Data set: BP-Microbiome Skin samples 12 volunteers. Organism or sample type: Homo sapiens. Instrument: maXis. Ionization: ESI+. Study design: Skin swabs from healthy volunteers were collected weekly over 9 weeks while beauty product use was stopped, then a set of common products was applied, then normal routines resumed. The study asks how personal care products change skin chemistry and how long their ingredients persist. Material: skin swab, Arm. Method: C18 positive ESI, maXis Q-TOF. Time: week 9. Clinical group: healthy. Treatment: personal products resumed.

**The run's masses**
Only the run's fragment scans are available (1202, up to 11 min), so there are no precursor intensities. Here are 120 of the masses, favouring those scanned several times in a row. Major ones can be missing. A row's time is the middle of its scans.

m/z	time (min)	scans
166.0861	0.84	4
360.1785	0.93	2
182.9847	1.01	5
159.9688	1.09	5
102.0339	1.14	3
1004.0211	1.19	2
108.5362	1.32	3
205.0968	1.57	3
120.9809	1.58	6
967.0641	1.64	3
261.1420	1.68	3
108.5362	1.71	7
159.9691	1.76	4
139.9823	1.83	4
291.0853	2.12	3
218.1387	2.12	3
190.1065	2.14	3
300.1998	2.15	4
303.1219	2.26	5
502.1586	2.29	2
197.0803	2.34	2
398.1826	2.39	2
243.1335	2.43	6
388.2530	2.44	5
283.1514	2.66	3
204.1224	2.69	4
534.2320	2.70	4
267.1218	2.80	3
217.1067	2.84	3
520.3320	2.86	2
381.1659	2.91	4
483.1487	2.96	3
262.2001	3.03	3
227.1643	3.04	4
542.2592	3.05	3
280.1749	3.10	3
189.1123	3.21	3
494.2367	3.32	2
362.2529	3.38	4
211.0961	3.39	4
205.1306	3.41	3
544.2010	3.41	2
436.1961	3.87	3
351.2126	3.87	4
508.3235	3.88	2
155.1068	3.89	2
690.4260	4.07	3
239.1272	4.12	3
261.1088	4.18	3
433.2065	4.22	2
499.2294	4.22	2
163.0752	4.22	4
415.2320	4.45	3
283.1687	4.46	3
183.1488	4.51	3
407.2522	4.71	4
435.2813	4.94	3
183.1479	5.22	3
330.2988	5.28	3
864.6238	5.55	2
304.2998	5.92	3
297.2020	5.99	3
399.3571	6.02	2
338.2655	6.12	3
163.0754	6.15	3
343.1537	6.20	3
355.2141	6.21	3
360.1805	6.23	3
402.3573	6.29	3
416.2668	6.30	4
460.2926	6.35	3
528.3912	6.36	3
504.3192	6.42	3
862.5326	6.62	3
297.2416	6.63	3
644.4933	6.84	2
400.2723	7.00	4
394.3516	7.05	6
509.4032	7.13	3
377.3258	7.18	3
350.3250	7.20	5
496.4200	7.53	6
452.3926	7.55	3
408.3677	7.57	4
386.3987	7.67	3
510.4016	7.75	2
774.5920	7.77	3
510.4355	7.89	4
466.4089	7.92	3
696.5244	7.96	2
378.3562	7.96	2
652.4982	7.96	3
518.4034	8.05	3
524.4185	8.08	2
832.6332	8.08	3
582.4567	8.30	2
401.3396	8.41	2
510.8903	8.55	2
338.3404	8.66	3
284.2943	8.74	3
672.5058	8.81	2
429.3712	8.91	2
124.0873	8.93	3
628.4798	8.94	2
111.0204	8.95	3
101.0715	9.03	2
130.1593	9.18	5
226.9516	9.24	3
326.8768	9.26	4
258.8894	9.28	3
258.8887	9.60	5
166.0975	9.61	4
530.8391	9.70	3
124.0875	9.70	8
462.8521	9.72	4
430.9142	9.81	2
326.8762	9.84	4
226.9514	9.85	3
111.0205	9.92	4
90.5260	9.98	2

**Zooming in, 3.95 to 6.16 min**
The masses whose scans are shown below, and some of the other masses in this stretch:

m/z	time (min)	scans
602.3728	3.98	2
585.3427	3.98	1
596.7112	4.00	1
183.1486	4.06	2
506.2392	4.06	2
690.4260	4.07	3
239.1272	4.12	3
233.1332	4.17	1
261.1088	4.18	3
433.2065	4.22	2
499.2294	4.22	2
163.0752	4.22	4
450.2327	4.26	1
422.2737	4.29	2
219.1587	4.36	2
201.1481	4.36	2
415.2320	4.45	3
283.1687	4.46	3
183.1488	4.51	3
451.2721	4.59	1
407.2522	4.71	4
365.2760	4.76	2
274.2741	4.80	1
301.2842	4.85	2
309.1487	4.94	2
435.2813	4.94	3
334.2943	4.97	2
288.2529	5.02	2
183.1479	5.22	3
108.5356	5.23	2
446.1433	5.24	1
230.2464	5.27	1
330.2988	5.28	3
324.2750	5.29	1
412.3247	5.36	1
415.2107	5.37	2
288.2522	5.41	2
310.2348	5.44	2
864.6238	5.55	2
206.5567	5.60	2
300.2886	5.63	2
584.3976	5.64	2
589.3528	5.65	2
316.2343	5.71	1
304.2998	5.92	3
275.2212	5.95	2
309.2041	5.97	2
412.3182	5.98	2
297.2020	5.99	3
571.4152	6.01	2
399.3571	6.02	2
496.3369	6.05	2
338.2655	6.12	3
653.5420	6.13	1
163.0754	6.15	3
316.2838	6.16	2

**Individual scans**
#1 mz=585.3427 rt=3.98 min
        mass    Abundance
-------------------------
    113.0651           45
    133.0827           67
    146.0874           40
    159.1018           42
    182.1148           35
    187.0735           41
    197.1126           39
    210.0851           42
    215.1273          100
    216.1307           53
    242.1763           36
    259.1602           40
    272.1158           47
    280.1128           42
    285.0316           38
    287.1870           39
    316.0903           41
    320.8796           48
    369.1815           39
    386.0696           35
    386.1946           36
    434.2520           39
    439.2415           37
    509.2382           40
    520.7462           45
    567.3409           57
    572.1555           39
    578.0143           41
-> Ion formula probably C27H53O13+. This ion alone may not settle the call. Much of the strong signal is not assigned to this ion.

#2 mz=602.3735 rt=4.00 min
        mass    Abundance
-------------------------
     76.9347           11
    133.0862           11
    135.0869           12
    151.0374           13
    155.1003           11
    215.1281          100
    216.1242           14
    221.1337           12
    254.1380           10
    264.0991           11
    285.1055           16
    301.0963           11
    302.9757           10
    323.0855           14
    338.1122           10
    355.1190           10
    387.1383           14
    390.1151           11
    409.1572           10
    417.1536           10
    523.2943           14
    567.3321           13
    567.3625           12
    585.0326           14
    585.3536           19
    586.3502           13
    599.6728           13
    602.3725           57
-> Likely formula C27H52O13 ([M+NH4]+, ion C27H56NO13+). A better scan would help confirm this.
Peak formulas, by exact mass: m/z 602.3725 C27H56NO13+ (precursor); m/z 567.3321 C27H51O12+; m/z 254.1380 C13H20NO4+; m/z 221.1337 C17H17+; m/z 216.1242 C10H18NO4+; m/z 215.1281 C11H19O4+; m/z 151.0374 C8H7O3+; m/z 133.0862 C6H13O3+
Candidates for C27H52O13 [M+NH4]+, with the chance of each: O=C(O)CCCCCCCC(=O)OCCOCCOCCOCCOCCOCCOCCOCCOCCO (in silico) 0.17; not listed 0.83

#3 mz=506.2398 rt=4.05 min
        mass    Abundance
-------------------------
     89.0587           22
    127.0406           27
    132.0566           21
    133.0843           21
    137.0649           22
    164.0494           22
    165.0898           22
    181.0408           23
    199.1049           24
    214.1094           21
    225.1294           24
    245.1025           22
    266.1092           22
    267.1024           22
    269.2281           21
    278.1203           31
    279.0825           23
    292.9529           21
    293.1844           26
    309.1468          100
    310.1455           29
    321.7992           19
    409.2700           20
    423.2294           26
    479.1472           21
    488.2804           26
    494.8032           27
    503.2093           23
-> Low-mass fragments fit 89.0587 C4H9O2+. Often a marker: 89.0587 (polyethylene glycol unit); isomers are possible.

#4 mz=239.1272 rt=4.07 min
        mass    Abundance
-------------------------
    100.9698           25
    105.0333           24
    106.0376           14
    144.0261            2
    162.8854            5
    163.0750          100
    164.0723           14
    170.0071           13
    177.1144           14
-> Likely formula C13H18O4 ([M+H]+, ion C13H19O4+). Class: Benzene and substituted derivatives. A better scan would help confirm this.
Peak formulas, by exact mass: m/z 163.0750 C10H11O2+; m/z 105.0333 C7H5O+

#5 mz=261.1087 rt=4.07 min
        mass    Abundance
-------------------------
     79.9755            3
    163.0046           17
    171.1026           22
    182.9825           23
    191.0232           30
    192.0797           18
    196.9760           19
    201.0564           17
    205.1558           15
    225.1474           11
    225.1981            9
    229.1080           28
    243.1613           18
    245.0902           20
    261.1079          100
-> Appears at about the same time as scan 4, and the two masses fit one molecule, C13H18O4, as [M+H]+ there and [M+Na]+ here. The ion is then C13H18NaO4+.

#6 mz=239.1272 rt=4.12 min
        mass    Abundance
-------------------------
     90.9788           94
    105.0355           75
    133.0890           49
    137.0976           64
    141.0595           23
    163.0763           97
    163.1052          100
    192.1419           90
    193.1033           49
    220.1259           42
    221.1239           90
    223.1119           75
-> Ion formula probably C13H19O4+. A better scan would help confirm this. Much of the strong signal is not assigned to this ion.

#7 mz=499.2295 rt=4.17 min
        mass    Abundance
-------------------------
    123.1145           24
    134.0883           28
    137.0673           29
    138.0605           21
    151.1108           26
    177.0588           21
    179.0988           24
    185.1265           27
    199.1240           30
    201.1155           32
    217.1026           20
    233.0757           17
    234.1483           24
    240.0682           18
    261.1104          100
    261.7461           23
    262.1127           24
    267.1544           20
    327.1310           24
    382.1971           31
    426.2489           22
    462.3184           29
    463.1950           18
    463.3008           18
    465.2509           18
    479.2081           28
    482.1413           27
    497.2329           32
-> Ion formula C26H36NaO8+; adduct and structure open. This ion alone may not settle the call. Much of the strong signal is not assigned to this ion.

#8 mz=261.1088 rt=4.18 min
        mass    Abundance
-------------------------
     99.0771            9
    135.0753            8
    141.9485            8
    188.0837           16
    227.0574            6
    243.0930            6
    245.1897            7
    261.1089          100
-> Comes out with scan 4, and together they fit one molecule, C13H18O4, as [M+H]+ there and [M+Na]+ here. That would make the ion C13H18NaO4+.

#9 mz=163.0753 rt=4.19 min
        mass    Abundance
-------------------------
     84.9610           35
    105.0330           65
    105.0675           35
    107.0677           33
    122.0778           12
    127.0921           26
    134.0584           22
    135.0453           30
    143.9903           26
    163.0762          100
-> Ion formula probably C10H11O2+.

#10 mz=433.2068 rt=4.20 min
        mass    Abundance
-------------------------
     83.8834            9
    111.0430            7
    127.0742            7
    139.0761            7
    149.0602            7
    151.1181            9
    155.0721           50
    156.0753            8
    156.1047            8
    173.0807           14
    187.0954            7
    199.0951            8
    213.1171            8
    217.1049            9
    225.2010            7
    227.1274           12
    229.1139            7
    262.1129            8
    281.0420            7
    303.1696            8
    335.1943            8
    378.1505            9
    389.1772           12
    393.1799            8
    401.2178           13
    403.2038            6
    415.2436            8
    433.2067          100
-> Ion formula C20H33O10+; adduct and structure open. A better scan would help confirm this.

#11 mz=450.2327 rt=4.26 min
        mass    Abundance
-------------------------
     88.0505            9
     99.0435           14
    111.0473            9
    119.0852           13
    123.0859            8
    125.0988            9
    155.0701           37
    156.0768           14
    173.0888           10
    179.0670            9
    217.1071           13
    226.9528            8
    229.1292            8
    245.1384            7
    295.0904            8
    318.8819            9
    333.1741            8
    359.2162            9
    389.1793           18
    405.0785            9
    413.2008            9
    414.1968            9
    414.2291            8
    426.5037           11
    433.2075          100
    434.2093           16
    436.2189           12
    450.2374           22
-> Tentatively 1,4,7,14,17,20-hexaoxacyclohexacosane-8,13,21,26-tetrone, O=C1CCCCC(=O)OCCOCCOC(=O)CCCCC(=O)OCCOCCO1 (C20H32O10, [M+NH4]+). Class: Carboxylic acids and derivatives. A better scan would help confirm this.
Peak formulas, by exact mass: m/z 450.2374 C20H36NO10+ (precursor); m/z 436.2189 C19H34NO10+; m/z 433.2075 C20H33O10+; m/z 389.1793 C18H29O9+; m/z 245.1384 C12H21O5+; m/z 217.1071 C10H17O5+; m/z 155.0701 C8H11O3+; m/z 119.0852 C9H11+; m/z 99.0435 C5H7O2+
Candidates for C20H32O10 [M+NH4]+, with the chance of each: 1,4,7,14,17,20-hexaoxacyclohexacosane-8,13,21,26-tetrone, O=C1CCCCC(=O)OCCOCCOC(=O)CCCCC(=O)OCCOCCO1 0.67; not listed 0.33

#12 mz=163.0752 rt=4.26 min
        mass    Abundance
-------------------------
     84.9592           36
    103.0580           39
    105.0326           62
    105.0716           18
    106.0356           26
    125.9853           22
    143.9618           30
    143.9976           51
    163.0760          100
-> Likely formula C10H10O2 ([M+H]+, ion C10H11O2+).

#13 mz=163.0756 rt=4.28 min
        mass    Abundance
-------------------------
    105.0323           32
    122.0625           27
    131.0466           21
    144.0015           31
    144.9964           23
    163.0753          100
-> Ion formula probably C10H11O2+. A better scan would help confirm this.

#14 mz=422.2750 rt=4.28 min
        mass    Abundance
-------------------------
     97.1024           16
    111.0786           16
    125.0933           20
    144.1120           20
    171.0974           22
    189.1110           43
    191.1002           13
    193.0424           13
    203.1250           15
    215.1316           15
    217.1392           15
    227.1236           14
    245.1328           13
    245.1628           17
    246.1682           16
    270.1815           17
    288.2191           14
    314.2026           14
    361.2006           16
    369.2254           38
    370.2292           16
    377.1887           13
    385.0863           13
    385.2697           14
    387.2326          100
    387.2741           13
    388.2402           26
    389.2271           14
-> Ion formula C20H40NO8+; adduct and structure open. A better scan would help confirm this. Much of the strong signal is not assigned to this ion.

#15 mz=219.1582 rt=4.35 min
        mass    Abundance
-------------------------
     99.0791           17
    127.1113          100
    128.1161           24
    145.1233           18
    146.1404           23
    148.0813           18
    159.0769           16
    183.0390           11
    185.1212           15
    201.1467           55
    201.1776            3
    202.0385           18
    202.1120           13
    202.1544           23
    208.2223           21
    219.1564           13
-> Probably MG 8:0, C11H22O4, as [M+H]+. A better scan would help confirm this.
Peak formulas, by exact mass: m/z 219.1564 C11H23O4+ (precursor); m/z 201.1467 C11H21O3+; m/z 145.1233 C8H17O2+; m/z 127.1113 C8H15O+; m/z 99.0791 C6H11O+

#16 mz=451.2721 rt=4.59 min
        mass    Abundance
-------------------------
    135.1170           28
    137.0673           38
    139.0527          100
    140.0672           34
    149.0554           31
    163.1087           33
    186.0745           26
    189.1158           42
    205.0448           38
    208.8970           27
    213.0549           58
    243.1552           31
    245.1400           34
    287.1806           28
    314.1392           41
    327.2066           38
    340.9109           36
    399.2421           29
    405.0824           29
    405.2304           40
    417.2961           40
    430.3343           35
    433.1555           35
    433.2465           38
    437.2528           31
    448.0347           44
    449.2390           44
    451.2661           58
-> Losses from the precursor: C2H6O to 405.2304. Low-mass fragments fit 135.1170 C10H15+.

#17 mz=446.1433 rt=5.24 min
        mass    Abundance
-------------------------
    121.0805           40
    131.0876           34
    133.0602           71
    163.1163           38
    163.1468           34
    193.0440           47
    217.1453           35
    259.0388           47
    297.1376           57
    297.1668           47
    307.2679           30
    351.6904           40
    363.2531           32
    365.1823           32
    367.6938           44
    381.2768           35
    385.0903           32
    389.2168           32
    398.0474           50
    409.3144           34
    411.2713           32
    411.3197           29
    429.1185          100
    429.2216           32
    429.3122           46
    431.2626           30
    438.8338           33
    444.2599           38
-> Formula candidates: C14H28N3O11S+ 0.09. Losses from the precursor: NH3 to 429.1185.

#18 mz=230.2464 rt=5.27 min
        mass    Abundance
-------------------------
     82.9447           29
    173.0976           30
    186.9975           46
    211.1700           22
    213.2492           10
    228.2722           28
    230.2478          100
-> Ion formula probably C14H32NO+. A better scan would help confirm this.

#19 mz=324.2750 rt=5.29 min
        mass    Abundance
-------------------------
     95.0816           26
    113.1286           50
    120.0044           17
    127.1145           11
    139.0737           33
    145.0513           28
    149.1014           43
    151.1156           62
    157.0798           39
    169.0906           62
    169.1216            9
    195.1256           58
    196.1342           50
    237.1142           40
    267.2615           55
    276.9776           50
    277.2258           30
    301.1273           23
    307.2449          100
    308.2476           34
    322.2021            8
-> Ion formula probably C16H38NO5+. Much of the strong signal is not assigned to this ion.

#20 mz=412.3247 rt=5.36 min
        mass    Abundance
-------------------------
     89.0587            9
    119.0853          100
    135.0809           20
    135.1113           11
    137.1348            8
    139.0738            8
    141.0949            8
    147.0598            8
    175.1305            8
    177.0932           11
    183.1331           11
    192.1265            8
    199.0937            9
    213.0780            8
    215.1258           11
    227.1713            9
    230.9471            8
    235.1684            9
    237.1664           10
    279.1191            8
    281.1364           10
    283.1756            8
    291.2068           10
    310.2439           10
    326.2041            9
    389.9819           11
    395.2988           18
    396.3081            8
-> Losses from the precursor: NH3 to 395.2988. Low-mass fragments fit 135.1113 C5H15N2O2+, 119.0853 C9H11+, 89.0587 C4H9O2+.

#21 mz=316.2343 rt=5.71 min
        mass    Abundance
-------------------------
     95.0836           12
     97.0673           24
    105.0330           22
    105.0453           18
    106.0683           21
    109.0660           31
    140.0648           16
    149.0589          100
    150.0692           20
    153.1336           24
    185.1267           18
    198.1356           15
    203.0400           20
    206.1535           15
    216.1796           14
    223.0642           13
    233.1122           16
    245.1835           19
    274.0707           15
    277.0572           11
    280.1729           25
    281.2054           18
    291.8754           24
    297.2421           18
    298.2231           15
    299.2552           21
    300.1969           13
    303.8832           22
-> Losses from the precursor: H2O to 298.2231. Low-mass fragments fit 109.0660 C7H9O+.

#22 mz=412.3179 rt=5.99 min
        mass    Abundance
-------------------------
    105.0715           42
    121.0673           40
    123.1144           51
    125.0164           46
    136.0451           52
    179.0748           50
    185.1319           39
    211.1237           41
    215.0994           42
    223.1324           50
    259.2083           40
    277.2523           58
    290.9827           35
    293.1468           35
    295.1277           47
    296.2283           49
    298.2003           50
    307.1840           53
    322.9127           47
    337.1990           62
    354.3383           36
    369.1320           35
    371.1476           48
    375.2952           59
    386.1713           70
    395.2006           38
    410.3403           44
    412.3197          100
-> Ion formula C22H42N3O4+; adduct and structure open. A better scan would help confirm this. Much of the strong signal is not assigned to this ion.

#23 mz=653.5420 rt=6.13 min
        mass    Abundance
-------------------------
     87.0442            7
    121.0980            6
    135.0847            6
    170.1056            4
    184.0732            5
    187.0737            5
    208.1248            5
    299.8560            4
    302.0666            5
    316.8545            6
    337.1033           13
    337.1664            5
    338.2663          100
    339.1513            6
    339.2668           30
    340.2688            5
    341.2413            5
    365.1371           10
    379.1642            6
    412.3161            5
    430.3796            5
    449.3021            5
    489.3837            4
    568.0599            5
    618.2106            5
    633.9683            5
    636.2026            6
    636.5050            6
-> Ion formula probably C36H74N2NaO6+. This ion alone may not settle the call.
Peak formulas, by exact mass: m/z 87.0442 C4H7O2+

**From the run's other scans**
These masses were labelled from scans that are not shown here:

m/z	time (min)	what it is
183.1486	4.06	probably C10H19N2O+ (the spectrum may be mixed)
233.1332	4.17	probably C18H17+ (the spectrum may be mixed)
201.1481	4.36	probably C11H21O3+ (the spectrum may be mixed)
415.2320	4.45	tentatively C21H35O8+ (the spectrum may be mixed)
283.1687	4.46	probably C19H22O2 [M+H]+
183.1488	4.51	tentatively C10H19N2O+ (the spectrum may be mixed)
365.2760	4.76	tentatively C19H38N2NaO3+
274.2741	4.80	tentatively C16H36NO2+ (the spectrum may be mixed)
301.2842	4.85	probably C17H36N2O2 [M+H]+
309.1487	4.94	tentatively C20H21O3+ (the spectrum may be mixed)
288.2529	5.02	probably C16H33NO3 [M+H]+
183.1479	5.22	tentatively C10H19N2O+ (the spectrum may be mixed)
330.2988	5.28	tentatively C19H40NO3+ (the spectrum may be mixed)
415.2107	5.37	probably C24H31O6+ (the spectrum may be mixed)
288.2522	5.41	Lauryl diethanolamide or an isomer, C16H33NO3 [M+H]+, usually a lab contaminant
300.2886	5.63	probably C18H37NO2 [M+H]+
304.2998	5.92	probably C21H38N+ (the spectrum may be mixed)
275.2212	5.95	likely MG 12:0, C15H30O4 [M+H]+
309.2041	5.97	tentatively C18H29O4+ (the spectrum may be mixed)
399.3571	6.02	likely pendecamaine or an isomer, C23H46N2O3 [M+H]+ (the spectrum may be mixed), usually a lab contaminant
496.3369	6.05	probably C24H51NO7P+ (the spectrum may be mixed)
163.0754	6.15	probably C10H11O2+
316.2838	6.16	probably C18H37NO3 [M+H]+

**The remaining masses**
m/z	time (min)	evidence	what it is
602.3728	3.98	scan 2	probably C27H52O13 [M+NH4]+, in a PEG-type series, so probably a contaminant
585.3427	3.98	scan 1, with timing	probably [M+H]+ of the molecule that gives 602.3728 (C27H52O13), in a PEG-type series, so probably a contaminant
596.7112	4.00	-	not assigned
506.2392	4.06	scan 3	not assigned
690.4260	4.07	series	probably a PEG-type polymer or detergent, one of a series with steps of C2H4O
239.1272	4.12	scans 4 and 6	probably C13H18O4 [M+H]+
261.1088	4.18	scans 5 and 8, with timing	probably [M+Na]+ of the molecule that gives 239.1272 (C13H18O4)
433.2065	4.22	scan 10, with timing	probably [M+H]+ of the molecule that gives 450.2327 (C20H32O10), usually a lab contaminant
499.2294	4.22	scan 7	probably C26H36NaO8+ (the spectrum may be mixed)
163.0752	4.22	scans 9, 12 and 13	probably C10H10O2 [M+H]+
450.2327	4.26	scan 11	tentatively 1,4,7,14,17,20-hexaoxacyclohexacosane-8,13,21,26-tetrone, C20H32O10 [M+NH4]+, usually a lab contaminant
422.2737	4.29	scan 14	probably C20H40NO8+ (the spectrum may be mixed)
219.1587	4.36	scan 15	likely MG 8:0, C11H22O4 [M+H]+
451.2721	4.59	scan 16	not assigned
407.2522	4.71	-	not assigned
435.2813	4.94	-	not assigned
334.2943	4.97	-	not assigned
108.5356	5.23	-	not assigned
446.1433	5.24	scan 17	not assigned
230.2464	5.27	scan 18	tentatively C14H32NO+
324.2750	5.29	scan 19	tentatively C16H38NO5+ (the spectrum may be mixed)
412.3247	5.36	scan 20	not assigned
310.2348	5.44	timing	probably [M+Na]+ of the molecule that gives 288.2522 (Lauryl diethanolamide or an isomer), usually a lab contaminant
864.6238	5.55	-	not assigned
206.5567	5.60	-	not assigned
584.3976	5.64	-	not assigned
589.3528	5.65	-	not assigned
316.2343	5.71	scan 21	not assigned
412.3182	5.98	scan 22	probably C22H42N3O4+ (the spectrum may be mixed)
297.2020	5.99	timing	probably [M+Na]+ of the molecule that gives 275.2212 (likely MG 12:0)
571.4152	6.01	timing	probably [2M+Na]+ of the molecule that gives 275.2212 (likely MG 12:0)
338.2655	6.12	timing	probably [M+Na]+ of the molecule that gives 316.2838 (C18H37NO3)
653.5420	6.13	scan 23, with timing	probably [2M+Na]+ of the molecule that gives 316.2838 (C18H37NO3)

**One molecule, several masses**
- At 3.98 min, 2 masses probably come from one molecule, C27H52O13, in a PEG-type series, so probably a contaminant: 602.3728 [M+NH4]+ and 585.3427 [M+H]+.
- At 4.12 min, 2 masses probably come from one molecule, C13H18O4: 239.1272 [M+H]+ and 261.1088 [M+Na]+.
- At 4.26 min, 2 masses probably come from one molecule, tentatively 1,4,7,14,17,20-hexaoxacyclohexacosane-8,13,21,26-tetrone (C20H32O10), usually a lab contaminant: 450.2327 [M+NH4]+ and 433.2065 [M+H]+.
- At 5.41 min, 2 masses probably come from one molecule, Lauryl diethanolamide or an isomer (C16H33NO3), usually a lab contaminant: 288.2522 [M+H]+ and 310.2348 [M+Na]+.
- At 5.95 min, 3 masses probably come from one molecule, likely MG 12:0 (C15H30O4): 275.2212 [M+H]+, 297.2020 [M+Na]+ and 571.4152 [2M+Na]+.
- At 6.16 min, 3 masses probably come from one molecule, C18H37NO3: 316.2838 [M+H]+, 338.2655 [M+Na]+ and 653.5420 [2M+Na]+.